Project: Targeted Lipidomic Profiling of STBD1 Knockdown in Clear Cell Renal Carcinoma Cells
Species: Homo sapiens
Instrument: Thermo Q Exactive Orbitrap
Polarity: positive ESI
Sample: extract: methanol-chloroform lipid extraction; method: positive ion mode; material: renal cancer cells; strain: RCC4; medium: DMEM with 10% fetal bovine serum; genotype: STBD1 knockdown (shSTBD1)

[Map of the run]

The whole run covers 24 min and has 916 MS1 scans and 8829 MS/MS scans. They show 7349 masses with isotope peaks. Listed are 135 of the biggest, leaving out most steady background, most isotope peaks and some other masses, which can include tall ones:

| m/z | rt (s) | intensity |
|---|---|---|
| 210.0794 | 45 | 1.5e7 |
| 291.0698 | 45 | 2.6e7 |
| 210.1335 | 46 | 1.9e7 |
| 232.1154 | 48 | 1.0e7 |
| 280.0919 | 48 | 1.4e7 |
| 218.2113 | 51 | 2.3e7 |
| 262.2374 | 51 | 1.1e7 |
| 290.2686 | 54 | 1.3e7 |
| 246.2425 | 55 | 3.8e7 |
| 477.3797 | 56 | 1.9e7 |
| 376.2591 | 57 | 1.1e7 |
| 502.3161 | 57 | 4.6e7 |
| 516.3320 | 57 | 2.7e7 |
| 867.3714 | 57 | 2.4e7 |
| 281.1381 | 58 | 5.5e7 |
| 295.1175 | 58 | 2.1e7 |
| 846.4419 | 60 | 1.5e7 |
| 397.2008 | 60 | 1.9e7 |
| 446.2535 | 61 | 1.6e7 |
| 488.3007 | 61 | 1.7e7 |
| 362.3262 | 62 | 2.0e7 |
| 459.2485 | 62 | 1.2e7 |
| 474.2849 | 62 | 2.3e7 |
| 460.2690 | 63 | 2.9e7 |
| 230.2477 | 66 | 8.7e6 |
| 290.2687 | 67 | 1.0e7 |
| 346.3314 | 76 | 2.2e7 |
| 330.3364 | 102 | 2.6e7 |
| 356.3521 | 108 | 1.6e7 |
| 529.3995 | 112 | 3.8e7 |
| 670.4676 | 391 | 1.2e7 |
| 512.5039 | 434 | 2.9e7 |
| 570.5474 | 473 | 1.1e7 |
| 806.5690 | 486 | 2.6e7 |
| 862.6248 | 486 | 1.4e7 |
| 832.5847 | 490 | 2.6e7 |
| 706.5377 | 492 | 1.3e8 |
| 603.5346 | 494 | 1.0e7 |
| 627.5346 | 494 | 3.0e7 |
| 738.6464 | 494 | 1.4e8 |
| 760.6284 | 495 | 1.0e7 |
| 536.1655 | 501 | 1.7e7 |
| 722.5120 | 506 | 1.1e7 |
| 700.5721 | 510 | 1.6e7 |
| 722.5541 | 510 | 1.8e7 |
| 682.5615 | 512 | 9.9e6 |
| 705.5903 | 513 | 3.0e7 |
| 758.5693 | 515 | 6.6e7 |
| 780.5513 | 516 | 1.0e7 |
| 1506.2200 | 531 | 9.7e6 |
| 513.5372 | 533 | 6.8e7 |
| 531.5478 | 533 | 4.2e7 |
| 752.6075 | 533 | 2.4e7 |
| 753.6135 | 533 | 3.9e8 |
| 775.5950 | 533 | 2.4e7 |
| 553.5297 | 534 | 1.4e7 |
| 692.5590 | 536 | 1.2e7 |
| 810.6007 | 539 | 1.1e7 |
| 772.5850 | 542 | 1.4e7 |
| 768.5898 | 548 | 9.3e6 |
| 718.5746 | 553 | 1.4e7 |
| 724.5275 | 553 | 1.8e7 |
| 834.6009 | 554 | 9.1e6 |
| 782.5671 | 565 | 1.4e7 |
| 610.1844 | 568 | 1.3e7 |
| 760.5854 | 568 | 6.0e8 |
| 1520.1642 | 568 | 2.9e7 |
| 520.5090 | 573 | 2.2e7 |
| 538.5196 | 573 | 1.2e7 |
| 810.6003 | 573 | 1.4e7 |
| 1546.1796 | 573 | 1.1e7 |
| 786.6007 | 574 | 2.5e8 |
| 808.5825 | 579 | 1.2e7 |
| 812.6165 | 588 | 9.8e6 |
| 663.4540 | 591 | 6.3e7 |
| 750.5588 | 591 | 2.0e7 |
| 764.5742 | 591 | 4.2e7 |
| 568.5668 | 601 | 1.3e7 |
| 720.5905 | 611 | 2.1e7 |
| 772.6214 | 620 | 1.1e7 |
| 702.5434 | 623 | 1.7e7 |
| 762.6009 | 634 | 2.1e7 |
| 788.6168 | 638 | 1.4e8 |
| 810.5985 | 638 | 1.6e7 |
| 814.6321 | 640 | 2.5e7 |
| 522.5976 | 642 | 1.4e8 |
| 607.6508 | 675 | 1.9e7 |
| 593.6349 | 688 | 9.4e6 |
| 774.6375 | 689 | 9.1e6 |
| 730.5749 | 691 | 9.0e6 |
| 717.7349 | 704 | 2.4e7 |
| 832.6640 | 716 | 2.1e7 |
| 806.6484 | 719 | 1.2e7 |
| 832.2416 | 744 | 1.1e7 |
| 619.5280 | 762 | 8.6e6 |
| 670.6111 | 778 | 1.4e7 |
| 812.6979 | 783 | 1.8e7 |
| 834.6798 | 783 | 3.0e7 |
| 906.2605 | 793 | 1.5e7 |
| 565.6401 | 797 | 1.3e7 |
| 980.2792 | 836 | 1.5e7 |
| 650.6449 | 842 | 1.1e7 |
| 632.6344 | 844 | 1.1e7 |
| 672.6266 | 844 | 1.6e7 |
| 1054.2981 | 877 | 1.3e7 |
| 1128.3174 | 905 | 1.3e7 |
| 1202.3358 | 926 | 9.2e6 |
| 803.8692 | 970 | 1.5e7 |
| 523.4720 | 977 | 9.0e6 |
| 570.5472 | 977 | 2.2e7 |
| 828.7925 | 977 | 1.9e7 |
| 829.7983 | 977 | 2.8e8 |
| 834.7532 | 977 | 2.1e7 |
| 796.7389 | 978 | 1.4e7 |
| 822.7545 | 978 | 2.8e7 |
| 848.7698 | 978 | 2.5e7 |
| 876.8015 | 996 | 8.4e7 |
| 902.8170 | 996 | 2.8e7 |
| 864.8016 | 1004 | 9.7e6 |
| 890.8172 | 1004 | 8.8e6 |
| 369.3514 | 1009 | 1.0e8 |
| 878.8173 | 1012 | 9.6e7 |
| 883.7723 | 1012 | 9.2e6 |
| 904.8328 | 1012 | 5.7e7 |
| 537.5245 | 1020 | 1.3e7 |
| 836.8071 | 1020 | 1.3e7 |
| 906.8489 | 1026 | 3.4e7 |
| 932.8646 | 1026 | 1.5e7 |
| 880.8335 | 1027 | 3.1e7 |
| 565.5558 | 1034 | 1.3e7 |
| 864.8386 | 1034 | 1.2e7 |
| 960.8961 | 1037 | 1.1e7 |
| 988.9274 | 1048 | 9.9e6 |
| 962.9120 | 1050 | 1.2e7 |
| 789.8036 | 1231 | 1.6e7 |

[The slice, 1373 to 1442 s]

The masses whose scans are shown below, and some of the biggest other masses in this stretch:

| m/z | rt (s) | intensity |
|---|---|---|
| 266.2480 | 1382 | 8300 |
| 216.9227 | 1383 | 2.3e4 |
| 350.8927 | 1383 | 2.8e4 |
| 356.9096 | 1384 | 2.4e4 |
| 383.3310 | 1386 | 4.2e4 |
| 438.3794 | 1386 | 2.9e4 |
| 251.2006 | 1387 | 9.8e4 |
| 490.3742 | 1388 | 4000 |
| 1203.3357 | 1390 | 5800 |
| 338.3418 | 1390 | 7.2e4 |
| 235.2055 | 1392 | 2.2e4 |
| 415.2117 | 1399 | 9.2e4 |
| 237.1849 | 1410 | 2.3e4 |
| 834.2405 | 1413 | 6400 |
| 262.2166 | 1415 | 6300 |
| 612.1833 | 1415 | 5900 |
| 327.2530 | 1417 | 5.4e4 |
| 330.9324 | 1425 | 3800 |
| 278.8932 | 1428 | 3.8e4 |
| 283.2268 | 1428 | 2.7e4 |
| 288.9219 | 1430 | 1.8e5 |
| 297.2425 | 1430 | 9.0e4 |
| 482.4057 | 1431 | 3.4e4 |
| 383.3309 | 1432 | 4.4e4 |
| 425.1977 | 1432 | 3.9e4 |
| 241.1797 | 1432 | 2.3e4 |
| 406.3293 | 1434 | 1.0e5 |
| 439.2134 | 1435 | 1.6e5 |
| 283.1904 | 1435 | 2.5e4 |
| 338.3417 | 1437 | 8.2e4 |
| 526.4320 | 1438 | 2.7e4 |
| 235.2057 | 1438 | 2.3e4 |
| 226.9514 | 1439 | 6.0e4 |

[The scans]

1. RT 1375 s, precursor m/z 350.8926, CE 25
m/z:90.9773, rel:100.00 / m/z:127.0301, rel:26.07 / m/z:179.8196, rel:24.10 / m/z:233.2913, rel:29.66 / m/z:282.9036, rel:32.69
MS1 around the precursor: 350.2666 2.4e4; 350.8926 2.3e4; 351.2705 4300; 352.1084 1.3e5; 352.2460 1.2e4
Reads as inorganic or metal-containing ion.

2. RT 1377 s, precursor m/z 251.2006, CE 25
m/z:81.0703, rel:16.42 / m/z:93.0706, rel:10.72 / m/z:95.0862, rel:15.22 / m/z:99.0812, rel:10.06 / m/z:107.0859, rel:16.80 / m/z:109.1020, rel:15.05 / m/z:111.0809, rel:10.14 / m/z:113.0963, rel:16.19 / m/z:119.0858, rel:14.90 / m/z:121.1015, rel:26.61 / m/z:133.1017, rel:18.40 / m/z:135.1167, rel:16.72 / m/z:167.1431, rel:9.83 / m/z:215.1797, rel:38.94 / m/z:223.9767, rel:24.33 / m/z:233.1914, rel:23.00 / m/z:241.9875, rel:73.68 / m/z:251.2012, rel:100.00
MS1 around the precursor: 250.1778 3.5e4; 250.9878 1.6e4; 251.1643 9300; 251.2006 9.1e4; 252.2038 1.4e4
Ion formula C16H27O2+; adduct and structure open.
Fragment ions: 81.0703: C6H9+; 93.0706: C7H9+; 95.0862: C7H11+; 99.0812: C6H11O+; 107.0859: C8H11+; 109.1020: C8H13+; 111.0809: C7H11O+; 113.0963: C7H13O+; 119.0858: C9H11+; 121.1015: C9H13+; 133.1017: C10H13+; 135.1167: C10H15+; 167.1431: C11H19O+ (loss of C5H8O); 215.1797: C16H23+ (loss of 2 H2O); 233.1914: C16H25O+ (loss of H2O); 251.2012: precursor

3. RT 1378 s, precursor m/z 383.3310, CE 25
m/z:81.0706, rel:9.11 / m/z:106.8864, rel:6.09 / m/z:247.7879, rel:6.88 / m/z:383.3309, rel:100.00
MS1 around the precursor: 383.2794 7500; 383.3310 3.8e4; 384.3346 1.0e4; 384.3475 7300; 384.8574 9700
Ion formula probably C27H43O+.

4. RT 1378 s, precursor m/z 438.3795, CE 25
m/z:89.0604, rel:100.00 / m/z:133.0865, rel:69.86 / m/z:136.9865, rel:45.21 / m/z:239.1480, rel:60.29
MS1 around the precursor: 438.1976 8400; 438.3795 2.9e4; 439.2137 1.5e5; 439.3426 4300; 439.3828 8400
Ion C23H52NO6+, likely [M+NH4]+ of C23H48O6; structure open. A better scan would help confirm this.
Candidates for C23H48O6 [M+NH4]+, with the chance of each: 2-[2-[2-[2-(2-tridecoxyethoxy)ethoxy]ethoxy]ethoxy]ethanol, CCCCCCCCCCCCCOCCOCCOCCOCCOCCO, p=0.34; not listed, p=0.66

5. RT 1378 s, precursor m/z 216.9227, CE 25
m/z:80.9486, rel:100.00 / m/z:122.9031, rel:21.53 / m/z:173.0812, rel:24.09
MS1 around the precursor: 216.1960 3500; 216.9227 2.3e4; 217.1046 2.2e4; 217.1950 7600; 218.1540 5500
Reads as salt cluster ion (C2H2O4ClNa4+). A better scan would help confirm this. The spectrum may be mixed.

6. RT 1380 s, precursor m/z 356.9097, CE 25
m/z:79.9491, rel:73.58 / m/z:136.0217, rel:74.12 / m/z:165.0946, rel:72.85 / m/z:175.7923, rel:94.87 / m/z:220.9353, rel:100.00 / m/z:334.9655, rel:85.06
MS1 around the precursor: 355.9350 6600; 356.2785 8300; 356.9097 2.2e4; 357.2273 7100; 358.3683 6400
Reads as inorganic or metal-containing ion.

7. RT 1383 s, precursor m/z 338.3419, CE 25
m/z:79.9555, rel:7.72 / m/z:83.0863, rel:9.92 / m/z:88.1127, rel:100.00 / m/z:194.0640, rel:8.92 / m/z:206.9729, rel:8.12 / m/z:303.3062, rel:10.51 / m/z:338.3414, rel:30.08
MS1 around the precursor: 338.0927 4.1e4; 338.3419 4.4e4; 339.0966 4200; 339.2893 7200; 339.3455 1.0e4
Ion formula C22H44NO+; adduct and structure open.
Fragment ions: 83.0863: C6H11+; 88.1127: C5H14N+; 303.3062: C22H39+ (loss of H2O + NH3); 338.3414: precursor
Candidates for C22H43NO [M+H]+, with the chance of each: N-pentylheptadec-9-enamide, CCCCCCCC=CCCCCCCCC(=O)NCCCCC, p=0.11; N,N-dipentyldodec-2-enamide, CCCCCCCCCC=CC(=O)N(CCCCC)CCCCC, p=0.03; not listed, p=0.86

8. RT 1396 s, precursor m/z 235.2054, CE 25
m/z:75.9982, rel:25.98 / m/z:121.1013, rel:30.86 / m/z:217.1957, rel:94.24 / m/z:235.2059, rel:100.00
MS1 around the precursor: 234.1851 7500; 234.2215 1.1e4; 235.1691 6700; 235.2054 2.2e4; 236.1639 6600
Ion formula C16H27O+; adduct and structure open.
Fragment ions: 121.1013: C9H13+; 217.1957: C16H25+ (loss of H2O); 235.2059: precursor

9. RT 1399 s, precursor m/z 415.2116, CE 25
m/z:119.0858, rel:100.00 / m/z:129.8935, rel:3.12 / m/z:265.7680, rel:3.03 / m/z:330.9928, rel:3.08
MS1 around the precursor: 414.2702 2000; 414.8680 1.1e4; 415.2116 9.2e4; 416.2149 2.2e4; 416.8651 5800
Ion formula C24H31O6+; adduct and structure open.
Fragment ions: 119.0858: C9H11+

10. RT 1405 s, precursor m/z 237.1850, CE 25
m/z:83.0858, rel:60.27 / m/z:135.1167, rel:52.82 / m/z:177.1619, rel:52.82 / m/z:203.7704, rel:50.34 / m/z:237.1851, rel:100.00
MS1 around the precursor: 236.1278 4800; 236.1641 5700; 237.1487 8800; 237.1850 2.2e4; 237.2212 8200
Ion formula C15H25O2+; adduct and structure open.
Fragment ions: 83.0858: C6H11+; 135.1167: C10H15+; 237.1851: precursor
Candidates for C15H24O2 [M+H]+, with the chance of each: [4-(4-methylpent-3-enyl)cyclohex-3-en-1-yl]methyl acetate, CC(=O)OCC1CC=C(CCC=C(C)C)CC1, p=0.12; COC(=O)C1(C)CCC2=C(C1)C(C)(C)CCC2, p=0.09; CC(=O)OCC1CCCC2=C1CCCC2(C)C, p=0.05; not listed, p=0.74

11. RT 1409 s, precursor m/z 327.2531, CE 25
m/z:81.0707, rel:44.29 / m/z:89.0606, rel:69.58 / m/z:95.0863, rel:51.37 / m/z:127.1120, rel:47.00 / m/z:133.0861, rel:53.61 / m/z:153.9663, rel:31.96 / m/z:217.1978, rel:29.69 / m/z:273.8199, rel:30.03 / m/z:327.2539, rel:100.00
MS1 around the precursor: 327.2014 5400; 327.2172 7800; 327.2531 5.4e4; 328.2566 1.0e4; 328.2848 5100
Ion formula C19H35O4+; adduct and structure open.
Fragment ions: 81.0707: C6H9+; 95.0863: C7H11+; 127.1120: C8H15O+; 327.2539: precursor

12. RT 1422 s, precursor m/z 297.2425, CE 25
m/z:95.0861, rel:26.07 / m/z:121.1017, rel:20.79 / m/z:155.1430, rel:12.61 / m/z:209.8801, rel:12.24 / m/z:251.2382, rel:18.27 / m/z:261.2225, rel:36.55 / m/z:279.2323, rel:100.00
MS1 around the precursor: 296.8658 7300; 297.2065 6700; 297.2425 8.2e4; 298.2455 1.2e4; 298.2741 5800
Ion formula C18H33O3+; adduct and structure open.
Fragment ions: 95.0861: C7H11+; 121.1017: C9H13+; 155.1430: C10H19O+; 251.2382: C17H31O+ (loss of CH2O2); 261.2225: C18H29O+ (loss of 2 H2O); 279.2323: C18H31O2+ (loss of H2O)

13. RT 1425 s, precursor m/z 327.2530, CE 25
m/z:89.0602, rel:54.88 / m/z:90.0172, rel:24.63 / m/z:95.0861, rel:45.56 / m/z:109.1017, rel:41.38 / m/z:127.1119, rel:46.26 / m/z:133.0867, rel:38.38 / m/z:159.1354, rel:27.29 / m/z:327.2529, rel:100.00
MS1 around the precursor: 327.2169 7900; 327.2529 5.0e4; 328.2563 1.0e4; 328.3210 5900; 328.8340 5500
Ion formula C19H35O4+; adduct and structure open.
Fragment ions: 95.0861: C7H11+; 109.1017: C8H13+; 127.1119: C8H15O+; 327.2529: precursor

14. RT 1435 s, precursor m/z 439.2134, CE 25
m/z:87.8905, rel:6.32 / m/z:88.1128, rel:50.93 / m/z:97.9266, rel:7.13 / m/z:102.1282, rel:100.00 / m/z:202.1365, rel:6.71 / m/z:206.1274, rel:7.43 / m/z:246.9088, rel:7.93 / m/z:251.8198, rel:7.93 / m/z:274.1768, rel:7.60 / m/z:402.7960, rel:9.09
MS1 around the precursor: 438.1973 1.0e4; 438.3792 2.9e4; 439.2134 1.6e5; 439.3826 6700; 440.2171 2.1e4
Small ions: 102.1282 C6H16N+, 88.1128 C5H14N+. No formula scored well. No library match.

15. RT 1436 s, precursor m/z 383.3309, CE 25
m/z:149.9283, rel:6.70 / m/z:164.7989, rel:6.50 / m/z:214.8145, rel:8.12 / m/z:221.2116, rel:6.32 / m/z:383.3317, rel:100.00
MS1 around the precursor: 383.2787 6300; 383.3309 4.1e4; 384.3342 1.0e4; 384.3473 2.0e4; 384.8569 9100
Ion formula probably C27H43O+. A better scan would help confirm this.

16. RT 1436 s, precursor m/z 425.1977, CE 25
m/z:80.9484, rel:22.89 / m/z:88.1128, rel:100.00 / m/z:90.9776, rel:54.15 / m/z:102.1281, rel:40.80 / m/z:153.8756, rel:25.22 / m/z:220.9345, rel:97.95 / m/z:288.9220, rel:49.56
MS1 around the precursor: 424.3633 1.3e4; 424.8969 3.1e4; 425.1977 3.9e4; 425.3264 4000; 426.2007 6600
Small ions: 102.1281 C6H16N+, 88.1128 C5H14N+. No formula scored well. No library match. The spectrum may be mixed.

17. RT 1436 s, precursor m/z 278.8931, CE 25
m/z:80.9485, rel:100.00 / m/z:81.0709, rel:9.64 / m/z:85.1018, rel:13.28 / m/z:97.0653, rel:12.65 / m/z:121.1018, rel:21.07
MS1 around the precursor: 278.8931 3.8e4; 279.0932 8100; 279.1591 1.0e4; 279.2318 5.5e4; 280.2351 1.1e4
Reads as inorganic or metal-containing ion. A better scan would help confirm this. The spectrum may be mixed.

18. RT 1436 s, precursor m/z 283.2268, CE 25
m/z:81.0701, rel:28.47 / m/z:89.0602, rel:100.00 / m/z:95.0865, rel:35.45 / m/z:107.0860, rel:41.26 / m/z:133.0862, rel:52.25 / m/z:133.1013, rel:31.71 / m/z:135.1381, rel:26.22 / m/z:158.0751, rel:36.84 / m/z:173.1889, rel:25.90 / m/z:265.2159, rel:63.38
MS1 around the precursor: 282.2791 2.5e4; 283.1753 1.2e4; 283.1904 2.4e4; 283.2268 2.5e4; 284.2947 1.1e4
Ion C17H31O3+, likely [M+H]+ of C17H30O3; structure open. The spectrum may be mixed.
Fragment ions: 81.0701: C6H9+; 95.0865: C7H11+; 107.0860: C8H11+; 133.1013: C10H13+

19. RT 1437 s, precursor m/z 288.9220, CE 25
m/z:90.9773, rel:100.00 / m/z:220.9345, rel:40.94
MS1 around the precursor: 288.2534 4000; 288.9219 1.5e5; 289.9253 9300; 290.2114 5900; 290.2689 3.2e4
Reads as inorganic or metal-containing ion.

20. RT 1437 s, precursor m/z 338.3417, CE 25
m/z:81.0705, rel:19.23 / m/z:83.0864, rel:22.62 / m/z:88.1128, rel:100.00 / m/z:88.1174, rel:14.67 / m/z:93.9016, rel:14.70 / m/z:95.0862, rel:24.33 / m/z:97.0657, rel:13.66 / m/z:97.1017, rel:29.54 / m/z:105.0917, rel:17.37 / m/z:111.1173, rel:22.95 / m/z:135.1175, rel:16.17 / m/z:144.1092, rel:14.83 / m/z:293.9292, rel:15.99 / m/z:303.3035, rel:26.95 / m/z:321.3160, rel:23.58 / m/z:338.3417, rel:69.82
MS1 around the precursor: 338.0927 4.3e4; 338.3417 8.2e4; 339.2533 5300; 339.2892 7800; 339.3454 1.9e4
Likely the lipid FA 22:1 amide (C22H43NO, [M+H]+).
Fragment ions: 81.0705: C6H9+; 83.0864: C6H11+; 88.1128: C5H14N+; 95.0862: C7H11+; 97.0657: C6H9O+; 97.1017: C7H13+; 111.1173: C8H15+; 135.1175: C10H15+; 321.3160: C22H41O+ (loss of NH3); 338.3417: precursor

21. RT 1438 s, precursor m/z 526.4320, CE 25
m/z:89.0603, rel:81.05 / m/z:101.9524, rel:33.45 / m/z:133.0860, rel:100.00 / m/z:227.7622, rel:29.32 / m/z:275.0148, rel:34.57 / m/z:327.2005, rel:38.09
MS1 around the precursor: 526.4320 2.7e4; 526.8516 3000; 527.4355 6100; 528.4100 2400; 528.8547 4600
Ion C27H60NO8+, likely [M+NH4]+ of C27H56O8; structure open. Class: Organooxygen compounds.

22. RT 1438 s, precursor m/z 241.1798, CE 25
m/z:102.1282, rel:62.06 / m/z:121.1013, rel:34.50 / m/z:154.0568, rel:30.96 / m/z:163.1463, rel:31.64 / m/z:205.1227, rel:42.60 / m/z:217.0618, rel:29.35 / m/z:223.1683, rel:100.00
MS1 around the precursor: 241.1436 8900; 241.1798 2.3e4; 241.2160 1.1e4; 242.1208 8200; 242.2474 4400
Ion formula C14H25O3+; adduct and structure open. A better scan would help confirm this. Some main peaks are unassigned, so the spectrum may be mixed. The spectrum may be mixed.

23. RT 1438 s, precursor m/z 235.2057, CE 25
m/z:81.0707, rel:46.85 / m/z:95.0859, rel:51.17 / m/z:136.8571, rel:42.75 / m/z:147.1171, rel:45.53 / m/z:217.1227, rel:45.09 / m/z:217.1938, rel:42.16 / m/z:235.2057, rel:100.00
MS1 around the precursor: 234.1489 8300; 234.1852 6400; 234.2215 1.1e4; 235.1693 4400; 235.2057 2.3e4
Ion formula C16H27O+; adduct and structure open.
Fragment ions: 81.0707: C6H9+; 95.0859: C7H11+; 147.1171: C11H15+ (loss of C5H12O); 235.2057: precursor
Candidates for C16H26O [M+H]+, with the chance of each: C=C1C2CC(CC2C2CCCC(O)C2)C1(C)C, p=0.17; CC1CCC2C(CC=C3CC(O)CCC32C)C1, p=0.09; CCC1(C)C2CC3C(C)CC4(O)CC1CC34C2, p=0.05; not listed, p=0.69

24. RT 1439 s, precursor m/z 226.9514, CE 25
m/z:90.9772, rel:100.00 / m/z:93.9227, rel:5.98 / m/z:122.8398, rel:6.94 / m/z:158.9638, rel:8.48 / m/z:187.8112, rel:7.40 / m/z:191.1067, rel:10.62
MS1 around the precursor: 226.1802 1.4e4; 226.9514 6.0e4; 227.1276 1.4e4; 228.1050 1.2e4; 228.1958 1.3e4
Reads as salt cluster ion.

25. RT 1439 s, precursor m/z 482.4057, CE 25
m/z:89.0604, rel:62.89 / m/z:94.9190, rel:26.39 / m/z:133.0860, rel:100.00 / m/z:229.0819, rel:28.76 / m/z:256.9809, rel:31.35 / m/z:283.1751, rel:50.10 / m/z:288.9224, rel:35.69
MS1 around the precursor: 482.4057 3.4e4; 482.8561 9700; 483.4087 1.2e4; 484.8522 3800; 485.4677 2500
Tentatively CCCCCCCCCCCCCOCCOCCOCCOCCOCCOCCO or a related isomer (C25H52O7, [M+NH4]+).

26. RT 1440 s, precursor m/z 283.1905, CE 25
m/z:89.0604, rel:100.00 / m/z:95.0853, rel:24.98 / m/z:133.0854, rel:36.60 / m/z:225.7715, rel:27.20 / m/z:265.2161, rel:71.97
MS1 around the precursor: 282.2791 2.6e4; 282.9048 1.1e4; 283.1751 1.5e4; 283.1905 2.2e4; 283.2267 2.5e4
Ion formula probably C16H27O4+. A better scan would help confirm this. The spectrum may be mixed.

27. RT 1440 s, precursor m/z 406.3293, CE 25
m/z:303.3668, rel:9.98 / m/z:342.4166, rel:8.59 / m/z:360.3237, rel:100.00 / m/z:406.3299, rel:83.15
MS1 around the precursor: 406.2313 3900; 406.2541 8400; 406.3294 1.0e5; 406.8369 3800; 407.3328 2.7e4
Ion formula probably C23H45NNaO3+.

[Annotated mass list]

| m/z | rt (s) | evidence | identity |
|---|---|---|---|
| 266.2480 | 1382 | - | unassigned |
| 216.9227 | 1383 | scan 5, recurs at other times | probably a salt cluster ion (perhaps background, or a peak's tail) |
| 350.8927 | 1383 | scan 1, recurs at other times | probably an inorganic or metal-containing ion (perhaps background, or a peak's tail) |
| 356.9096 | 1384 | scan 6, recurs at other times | probably an inorganic or metal-containing ion (perhaps background, or a peak's tail) |
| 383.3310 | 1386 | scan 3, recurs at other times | tentatively C27H43O+ (perhaps background, or a peak's tail) |
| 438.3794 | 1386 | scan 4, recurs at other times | probably C23H48O6 [M+NH4]+ (perhaps background, or a peak's tail) |
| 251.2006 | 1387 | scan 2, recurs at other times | C16H27O2+ (perhaps background, or a peak's tail) |
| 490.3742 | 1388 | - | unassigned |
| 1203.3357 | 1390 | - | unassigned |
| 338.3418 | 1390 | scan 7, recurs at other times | C22H44NO+ (perhaps background, or a peak's tail) |
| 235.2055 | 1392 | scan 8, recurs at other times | C16H27O+ (perhaps background, or a peak's tail) |
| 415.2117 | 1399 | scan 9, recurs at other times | C24H31O6+ (perhaps background, or a peak's tail) |
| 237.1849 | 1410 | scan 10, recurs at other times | C15H25O2+ (perhaps background, or a peak's tail) |
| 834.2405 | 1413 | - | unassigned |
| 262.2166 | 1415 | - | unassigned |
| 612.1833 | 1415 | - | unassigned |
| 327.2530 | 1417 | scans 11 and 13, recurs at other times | C19H35O4+ (perhaps background, or a peak's tail) |
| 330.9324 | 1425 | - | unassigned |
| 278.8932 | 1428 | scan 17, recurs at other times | probably an inorganic or metal-containing ion (perhaps background, or a peak's tail) |
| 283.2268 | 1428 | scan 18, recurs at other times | probably C17H30O3 [M+H]+ (the spectrum may be mixed) (perhaps background, or a peak's tail) |
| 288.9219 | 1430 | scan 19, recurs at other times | probably an inorganic or metal-containing ion (perhaps background, or a peak's tail) |
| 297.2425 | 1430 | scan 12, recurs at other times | C18H33O3+ (perhaps background, or a peak's tail) |
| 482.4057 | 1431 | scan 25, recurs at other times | tentatively CCCCCCCCCCCCCOCCOCCOCCOCCOCCOCCO or an isomer, C25H52O7 [M+NH4]+, usually a lab contaminant (perhaps background, or a peak's tail) |
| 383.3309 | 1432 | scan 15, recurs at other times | tentatively C27H43O+ (perhaps background, or a peak's tail) |
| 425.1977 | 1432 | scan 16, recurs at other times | unassigned (perhaps background, or a peak's tail) |
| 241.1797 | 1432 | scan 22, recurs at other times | probably C14H25O3+ (the spectrum may be mixed) (perhaps background, or a peak's tail) |
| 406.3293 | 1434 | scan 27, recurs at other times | tentatively C23H45NNaO3+ (perhaps background, or a peak's tail) |
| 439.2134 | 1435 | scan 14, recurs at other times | unassigned (perhaps background, or a peak's tail) |
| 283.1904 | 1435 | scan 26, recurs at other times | tentatively C16H27O4+ (the spectrum may be mixed) (perhaps background, or a peak's tail) |
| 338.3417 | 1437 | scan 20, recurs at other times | likely FA 22:1 amide, C22H43NO [M+H]+, usually a lab contaminant (perhaps background, or a peak's tail) |
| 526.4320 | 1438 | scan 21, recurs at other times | probably C27H56O8 [M+NH4]+ (perhaps background, or a peak's tail) |
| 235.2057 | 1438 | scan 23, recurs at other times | C16H27O+ (perhaps background, or a peak's tail) |
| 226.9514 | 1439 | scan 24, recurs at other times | probably a salt cluster ion (perhaps background, or a peak's tail) |